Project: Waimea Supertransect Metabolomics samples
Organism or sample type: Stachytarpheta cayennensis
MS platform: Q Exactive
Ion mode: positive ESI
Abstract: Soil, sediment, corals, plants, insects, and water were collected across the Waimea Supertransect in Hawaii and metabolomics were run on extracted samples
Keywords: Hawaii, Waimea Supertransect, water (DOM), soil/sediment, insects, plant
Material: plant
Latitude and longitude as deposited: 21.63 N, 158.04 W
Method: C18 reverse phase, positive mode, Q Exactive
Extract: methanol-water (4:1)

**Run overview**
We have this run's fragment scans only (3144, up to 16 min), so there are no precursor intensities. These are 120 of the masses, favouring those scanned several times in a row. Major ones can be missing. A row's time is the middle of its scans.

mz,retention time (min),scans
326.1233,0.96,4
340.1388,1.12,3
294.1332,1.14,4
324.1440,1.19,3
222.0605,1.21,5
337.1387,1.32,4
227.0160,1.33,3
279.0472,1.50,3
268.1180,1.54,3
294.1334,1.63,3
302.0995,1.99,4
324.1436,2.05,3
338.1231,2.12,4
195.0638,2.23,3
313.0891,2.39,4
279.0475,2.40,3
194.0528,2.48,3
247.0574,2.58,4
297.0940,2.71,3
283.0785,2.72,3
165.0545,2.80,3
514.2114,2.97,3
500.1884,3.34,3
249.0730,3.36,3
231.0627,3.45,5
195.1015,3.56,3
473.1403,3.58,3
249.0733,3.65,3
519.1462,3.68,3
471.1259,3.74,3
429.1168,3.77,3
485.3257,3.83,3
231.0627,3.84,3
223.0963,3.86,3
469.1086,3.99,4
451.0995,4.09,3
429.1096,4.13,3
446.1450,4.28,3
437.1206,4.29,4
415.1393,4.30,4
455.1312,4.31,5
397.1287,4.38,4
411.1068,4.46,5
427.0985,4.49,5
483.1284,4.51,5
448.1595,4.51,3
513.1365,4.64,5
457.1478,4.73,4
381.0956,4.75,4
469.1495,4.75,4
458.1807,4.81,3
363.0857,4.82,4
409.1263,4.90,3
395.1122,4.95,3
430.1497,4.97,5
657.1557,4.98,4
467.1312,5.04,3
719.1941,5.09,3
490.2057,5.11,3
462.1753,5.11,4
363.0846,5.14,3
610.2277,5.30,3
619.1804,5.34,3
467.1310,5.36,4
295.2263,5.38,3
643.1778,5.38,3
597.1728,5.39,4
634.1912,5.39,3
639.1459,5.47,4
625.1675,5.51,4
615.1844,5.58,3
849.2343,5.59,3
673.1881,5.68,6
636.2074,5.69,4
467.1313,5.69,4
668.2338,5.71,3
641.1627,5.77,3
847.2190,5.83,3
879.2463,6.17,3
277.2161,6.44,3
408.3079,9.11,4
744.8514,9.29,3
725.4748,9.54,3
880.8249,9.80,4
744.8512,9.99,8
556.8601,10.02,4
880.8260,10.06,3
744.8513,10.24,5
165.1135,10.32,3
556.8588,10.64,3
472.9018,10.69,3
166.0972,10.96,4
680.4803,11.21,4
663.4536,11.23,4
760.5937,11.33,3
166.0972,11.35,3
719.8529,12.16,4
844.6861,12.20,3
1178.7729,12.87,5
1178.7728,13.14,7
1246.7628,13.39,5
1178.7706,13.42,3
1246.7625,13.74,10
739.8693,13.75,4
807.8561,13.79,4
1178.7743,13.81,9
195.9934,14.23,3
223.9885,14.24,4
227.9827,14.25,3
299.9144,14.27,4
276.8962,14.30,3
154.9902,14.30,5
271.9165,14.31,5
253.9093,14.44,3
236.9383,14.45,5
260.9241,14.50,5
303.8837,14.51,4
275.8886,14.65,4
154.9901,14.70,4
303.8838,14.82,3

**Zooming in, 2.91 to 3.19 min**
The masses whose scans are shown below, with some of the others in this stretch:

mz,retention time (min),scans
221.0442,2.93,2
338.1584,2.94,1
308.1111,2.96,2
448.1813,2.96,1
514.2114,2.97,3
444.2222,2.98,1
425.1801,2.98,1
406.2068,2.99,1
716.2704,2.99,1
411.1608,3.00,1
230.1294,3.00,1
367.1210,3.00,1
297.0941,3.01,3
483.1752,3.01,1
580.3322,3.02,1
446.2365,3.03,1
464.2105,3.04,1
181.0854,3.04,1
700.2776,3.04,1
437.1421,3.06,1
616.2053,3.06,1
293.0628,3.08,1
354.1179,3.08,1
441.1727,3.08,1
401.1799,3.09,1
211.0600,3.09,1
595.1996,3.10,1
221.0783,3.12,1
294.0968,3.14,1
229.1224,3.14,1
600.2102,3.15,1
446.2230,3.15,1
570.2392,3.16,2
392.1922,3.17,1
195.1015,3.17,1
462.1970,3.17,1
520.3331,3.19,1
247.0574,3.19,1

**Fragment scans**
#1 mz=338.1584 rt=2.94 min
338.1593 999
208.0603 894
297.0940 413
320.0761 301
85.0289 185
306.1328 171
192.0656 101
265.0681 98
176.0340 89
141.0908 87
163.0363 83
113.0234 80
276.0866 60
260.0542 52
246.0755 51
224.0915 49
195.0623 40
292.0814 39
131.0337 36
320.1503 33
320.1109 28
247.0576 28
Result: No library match. Formula: undetermined. Mass differences fit CH4O to 306.1328. By mass alone: 113.0234 C5H5O3+, 85.0289 C4H5O2+.

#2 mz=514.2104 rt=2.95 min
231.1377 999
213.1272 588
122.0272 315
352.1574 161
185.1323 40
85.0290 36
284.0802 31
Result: Likely formula C24H35NO9S ([M+H]+, ion C24H36NO9S+).
Peak formulas, by exact mass:
- 122.0272 = C3H8NO2S+
- 213.1272 = C15H17O+
- 231.1377 = C15H19O2+
- 352.1574 = C18H26NO4S+

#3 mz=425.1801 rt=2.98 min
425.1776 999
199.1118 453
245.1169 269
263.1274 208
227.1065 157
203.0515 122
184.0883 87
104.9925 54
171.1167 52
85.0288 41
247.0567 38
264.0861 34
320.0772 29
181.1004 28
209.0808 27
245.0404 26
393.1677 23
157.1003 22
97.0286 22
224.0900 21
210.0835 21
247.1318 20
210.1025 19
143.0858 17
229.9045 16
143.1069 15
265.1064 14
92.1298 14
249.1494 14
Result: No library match. Formula: undetermined. Mass differences fit C6H10O5 to 263.1274, C6H12O6 to 245.1169. By mass alone: 171.1167 C13H15+, 85.0288 C4H5O2+.

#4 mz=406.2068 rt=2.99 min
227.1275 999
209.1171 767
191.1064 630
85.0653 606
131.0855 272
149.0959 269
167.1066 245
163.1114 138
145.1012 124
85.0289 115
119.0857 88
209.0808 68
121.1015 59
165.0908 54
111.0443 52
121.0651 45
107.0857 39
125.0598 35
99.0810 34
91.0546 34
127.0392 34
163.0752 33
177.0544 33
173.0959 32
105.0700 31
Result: Neutral formula C18H28O9 ([M+NH4]+); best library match 12:4+3O fatty acyl hexoside, SMILES O=C(O)CC1CCC(=O)C1CC=CCCOC1OC(CO)C(O)C(O)C1O. Regioisomers cannot be ruled out by MS2. Compound class: Lipids and lipid-like molecules > Fatty Acyls.
Peak formulas, by exact mass:
- 85.0289 = C4H5O2+
- 85.0653 = C5H9O+
- 91.0546 = C7H7+
- 99.0810 = C6H11O+
- 105.0700 = C8H9+
- 107.0857 = C8H11+
- 111.0443 = C6H7O2+
- 119.0857 = C9H11+
- 121.0651 = C8H9O+
- 121.1015 = C9H13+
- 125.0598 = C7H9O2+
- 131.0855 = C10H11+
- 145.1012 = C11H13+
- 149.0959 = C10H13O+
- 163.1114 = C11H15O+
- 165.0908 = C10H13O2+
- 167.1066 = C10H15O2+
- 173.0959 = C12H13O+
- 191.1064 = C12H15O2+
- 209.1171 = C12H17O3+
- 227.1275 = C12H19O4+

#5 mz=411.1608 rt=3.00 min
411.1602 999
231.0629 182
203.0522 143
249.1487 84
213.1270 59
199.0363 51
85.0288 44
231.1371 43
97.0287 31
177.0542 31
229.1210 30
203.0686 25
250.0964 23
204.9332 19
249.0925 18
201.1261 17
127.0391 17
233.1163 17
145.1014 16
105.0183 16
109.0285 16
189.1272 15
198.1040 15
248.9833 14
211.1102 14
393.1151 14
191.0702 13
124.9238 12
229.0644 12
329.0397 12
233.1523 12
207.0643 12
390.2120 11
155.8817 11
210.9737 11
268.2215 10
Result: Appears at about the same time as scan 4, and the two masses fit one molecule, C18H28O9, as [M+NH4]+ there and [M+Na]+ here. Going by this scan only: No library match. Formula: undetermined. By mass alone: 145.1014 C11H13+, 127.0391 C6H7O3+, 109.0285 C6H5O2+, 105.0183 C3H5O4+, 97.0287 C5H5O2+, 85.0288 C4H5O2+.

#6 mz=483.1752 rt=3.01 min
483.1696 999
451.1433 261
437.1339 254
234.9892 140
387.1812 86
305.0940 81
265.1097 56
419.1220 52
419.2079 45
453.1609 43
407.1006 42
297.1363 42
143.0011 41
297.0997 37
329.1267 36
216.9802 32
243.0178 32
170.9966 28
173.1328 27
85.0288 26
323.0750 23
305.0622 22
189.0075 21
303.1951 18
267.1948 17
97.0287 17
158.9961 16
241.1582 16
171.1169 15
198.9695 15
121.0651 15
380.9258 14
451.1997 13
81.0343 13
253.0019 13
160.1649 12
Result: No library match. Formula: undetermined. Mass differences fit C2H6O to 437.1339. By mass alone: 173.1328 C13H17+, 171.1169 C13H15+, 121.0651 C8H9O+, 97.0287 C5H5O2+, 85.0288 C4H5O2+.

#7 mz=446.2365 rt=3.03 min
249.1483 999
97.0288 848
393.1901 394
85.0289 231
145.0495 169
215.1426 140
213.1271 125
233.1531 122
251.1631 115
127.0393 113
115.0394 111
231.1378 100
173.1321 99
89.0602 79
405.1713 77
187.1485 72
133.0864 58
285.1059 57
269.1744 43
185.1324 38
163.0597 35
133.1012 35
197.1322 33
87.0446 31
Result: Best ion formula, uncertain: C21H36NO9+.
Peak formulas, by exact mass:
- 85.0289 = C4H5O2+
- 89.0602 = C4H9O2+
- 97.0288 = C5H5O2+
- 115.0394 = C5H7O3+
- 127.0393 = C6H7O3+
- 133.0864 = C6H13O3+
- 145.0495 = C6H9O4+
- 173.1321 = C13H17+
- 187.1485 = C14H19+
- 213.1271 = C15H17O+
- 215.1426 = C15H19O+
- 231.1378 = C15H19O2+
- 233.1531 = C15H21O2+
- 249.1483 = C15H21O3+
- 269.1744 = C15H25O4+

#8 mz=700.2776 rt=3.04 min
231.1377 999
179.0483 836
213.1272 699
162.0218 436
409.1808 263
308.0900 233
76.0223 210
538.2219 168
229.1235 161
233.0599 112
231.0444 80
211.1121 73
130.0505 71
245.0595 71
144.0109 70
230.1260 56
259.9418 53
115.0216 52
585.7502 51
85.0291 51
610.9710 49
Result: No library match. Formula: undetermined. By mass alone: 130.0505 C5H8NO3+, 85.0291 C4H5O2+.

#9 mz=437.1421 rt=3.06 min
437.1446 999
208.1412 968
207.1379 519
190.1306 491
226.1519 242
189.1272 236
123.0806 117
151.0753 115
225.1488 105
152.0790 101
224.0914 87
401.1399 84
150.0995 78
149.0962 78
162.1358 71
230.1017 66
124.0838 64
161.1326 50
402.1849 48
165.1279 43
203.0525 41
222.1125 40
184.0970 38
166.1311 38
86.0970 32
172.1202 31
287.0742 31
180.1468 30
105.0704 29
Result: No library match. Formula: undetermined. By mass alone: 161.1326 C12H17+, 149.0962 C10H13O+, 123.0806 C8H11O+.

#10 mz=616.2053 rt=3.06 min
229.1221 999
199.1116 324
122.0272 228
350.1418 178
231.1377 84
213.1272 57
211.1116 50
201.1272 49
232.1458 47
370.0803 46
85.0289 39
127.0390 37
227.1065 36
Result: Likely formula C27H37NO13S ([M+H]+, ion C27H38NO13S+).
Peak formulas, by exact mass:
- 122.0272 = C3H8NO2S+
- 199.1116 = C14H15O+
- 201.1272 = C14H17O+
- 211.1116 = C15H15O+
- 213.1272 = C15H17O+
- 229.1221 = C15H17O2+
- 231.1377 = C15H19O2+
- 350.1418 = C18H24NO4S+
- 370.0803 = C12H20NO10S+

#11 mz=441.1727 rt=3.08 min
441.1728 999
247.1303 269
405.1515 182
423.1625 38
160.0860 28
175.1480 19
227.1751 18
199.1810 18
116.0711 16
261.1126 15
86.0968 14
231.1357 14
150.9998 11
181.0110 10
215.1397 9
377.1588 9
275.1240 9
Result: Best ion formula, uncertain: C19H30NaO10+.
Peak formulas, by exact mass:
- 150.9998 = C5H4NaO4+
- 175.1480 = C13H19+
- 231.1357 = C13H20NaO2+
- 247.1303 = C13H20NaO3+
- 423.1625 = C19H28NaO9+ loss of H2O
- 441.1728 = precursor
Possible structures for C19H30O10 [M+Na]+ (probability):
- O=C(O)CCCCCCCCC1OC(O)CC1C1(O)C(=O)OC2C(O)COC21O (24%)
- not listed (76%)

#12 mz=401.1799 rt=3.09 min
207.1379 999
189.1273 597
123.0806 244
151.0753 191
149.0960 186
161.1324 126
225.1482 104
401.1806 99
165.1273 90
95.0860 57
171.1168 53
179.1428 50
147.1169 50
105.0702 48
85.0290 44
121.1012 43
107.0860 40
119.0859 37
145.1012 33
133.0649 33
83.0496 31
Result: Likely formula C19H28O9 ([M+H]+, ion C19H29O9+).
Peak formulas, by exact mass:
- 85.0290 = C4H5O2+
- 95.0860 = C7H11+
- 105.0702 = C8H9+
- 107.0860 = C8H11+
- 121.1012 = C9H13+
- 123.0806 = C8H11O+
- 147.1169 = C11H15+
- 149.0960 = C10H13O+
- 151.0753 = C9H11O2+
- 161.1324 = C12H17+
- 165.1273 = C11H17O+
- 171.1168 = C13H15+
- 179.1428 = C12H19O+
- 189.1273 = C13H17O+
- 207.1379 = C13H19O2+
- 225.1482 = C13H21O3+
- 401.1806 = precursor

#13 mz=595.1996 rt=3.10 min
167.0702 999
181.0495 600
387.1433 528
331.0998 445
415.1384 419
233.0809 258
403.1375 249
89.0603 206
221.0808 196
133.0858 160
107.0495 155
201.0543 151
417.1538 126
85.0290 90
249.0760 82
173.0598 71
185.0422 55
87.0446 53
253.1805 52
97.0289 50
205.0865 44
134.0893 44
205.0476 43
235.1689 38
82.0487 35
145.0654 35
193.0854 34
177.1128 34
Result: Tentatively COc1cc(C2OCC3(O)C(c4cc(OC)c(OC5OC(CO)C(O)C(O)C5O)c(OC)c4)OCC23O)cc(OC)c1O or a related isomer (C28H36O15, [M+H-H2O]+). Likely class: Lignan glycosides.
Peak formulas, by exact mass:
- 85.0290 = C4H5O2+
- 87.0446 = C4H7O2+
- 89.0603 = C4H9O2+
- 97.0289 = C5H5O2+
- 107.0495 = C7H7O+
- 133.0858 = C6H13O3+
- 167.0702 = C9H11O3+
- 173.0598 = C11H9O2+
- 181.0495 = C9H9O4+
- 201.0543 = C12H9O3+
- 205.0865 = C12H13O3+
- 221.0808 = C12H13O4+
- 233.0809 = C13H13O4+
- 249.0760 = C13H13O5+
- 253.1805 = C15H25O3+
- 387.1433 = C21H23O7+
- 415.1384 = C22H23O8+
- 417.1538 = C22H25O8+

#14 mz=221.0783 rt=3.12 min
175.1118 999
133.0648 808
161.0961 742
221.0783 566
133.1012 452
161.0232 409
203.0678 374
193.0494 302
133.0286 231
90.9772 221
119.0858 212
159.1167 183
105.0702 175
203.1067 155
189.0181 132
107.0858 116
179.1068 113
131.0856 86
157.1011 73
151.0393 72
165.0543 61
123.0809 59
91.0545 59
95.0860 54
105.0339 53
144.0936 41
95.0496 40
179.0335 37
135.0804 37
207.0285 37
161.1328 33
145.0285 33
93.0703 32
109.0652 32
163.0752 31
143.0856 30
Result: The ion is C10H14NaO4+. This scan alone may not settle the call. Some main peaks are unassigned, so the spectrum may be mixed.

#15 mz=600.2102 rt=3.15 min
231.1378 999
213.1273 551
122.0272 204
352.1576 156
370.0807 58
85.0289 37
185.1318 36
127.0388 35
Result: Best ion formula, uncertain: C27H38NO12S+.
Peak formulas, by exact mass:
- 122.0272 = C3H8NO2S+
- 213.1273 = C15H17O+
- 231.1378 = C15H19O2+
- 352.1576 = C18H26NO4S+
- 370.0807 = C12H20NO10S+

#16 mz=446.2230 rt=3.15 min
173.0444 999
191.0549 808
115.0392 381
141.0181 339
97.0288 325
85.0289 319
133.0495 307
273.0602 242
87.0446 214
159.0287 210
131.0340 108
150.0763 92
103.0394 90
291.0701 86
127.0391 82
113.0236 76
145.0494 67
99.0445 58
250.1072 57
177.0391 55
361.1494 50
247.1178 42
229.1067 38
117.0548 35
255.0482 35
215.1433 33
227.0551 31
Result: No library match. Formula: undetermined. By mass alone: 150.0763 C5H12NO4+, 131.0340 C5H7O4+, 127.0391 C6H7O3+, 115.0392 C5H7O3+, 113.0236 C5H5O3+, 103.0394 C4H7O3+, 99.0445 C5H7O2+, 97.0288 C5H5O2+, 87.0446 C4H7O2+, 85.0289 C4H5O2+.

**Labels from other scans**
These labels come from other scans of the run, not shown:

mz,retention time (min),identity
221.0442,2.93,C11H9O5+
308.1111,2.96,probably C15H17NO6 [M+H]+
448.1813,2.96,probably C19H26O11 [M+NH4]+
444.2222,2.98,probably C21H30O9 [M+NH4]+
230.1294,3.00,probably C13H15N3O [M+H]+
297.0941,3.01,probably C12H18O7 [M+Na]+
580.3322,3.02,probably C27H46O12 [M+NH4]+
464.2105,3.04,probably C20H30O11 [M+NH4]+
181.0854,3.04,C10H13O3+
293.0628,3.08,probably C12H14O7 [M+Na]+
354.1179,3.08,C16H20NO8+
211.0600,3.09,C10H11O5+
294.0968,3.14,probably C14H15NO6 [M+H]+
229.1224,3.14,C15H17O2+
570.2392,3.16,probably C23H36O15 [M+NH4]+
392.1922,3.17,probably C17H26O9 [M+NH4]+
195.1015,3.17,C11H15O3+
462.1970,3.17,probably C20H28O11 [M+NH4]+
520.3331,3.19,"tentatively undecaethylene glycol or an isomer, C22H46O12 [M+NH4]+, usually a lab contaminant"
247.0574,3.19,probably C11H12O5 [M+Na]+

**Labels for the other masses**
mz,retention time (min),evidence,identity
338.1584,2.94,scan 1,no label
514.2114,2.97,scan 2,probably C24H35NO9S [M+H]+
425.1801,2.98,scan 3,no label
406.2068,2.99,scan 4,"putatively 12:4+3O fatty acyl hexoside or an isomer, C18H28O9 [M+NH4]+"
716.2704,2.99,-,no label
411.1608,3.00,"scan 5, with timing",probably [M+Na]+ of the molecule that gives 406.2068 (putatively 12:4+3O fatty acyl hexoside or an isomer)
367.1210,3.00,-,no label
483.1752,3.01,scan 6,no label
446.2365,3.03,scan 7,tentatively C21H36NO9+
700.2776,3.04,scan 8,no label
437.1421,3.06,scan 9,no label
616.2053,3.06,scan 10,probably C27H37NO13S [M+H]+
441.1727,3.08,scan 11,tentatively C19H30NaO10+
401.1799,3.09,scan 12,probably C19H28O9 [M+H]+
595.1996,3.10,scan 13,"tentatively COc1cc(C2OCC3(O)C(c4cc(OC)c(OC5OC(CO)C(O)C(O)C5O)c(OC)c4)OCC23O)cc(OC)c1O or an isomer, C28H36O15 [M+H-H2O]+"
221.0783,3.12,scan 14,probably C10H14NaO4+ (the spectrum may be mixed)
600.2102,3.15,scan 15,tentatively C27H38NO12S+
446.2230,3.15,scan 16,no label

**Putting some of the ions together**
- At 2.99 min, 2 masses probably come from one molecule, putatively 12:4+3O fatty acyl hexoside or an isomer (C18H28O9): 406.2068 [M+NH4]+ and 411.1608 [M+Na]+.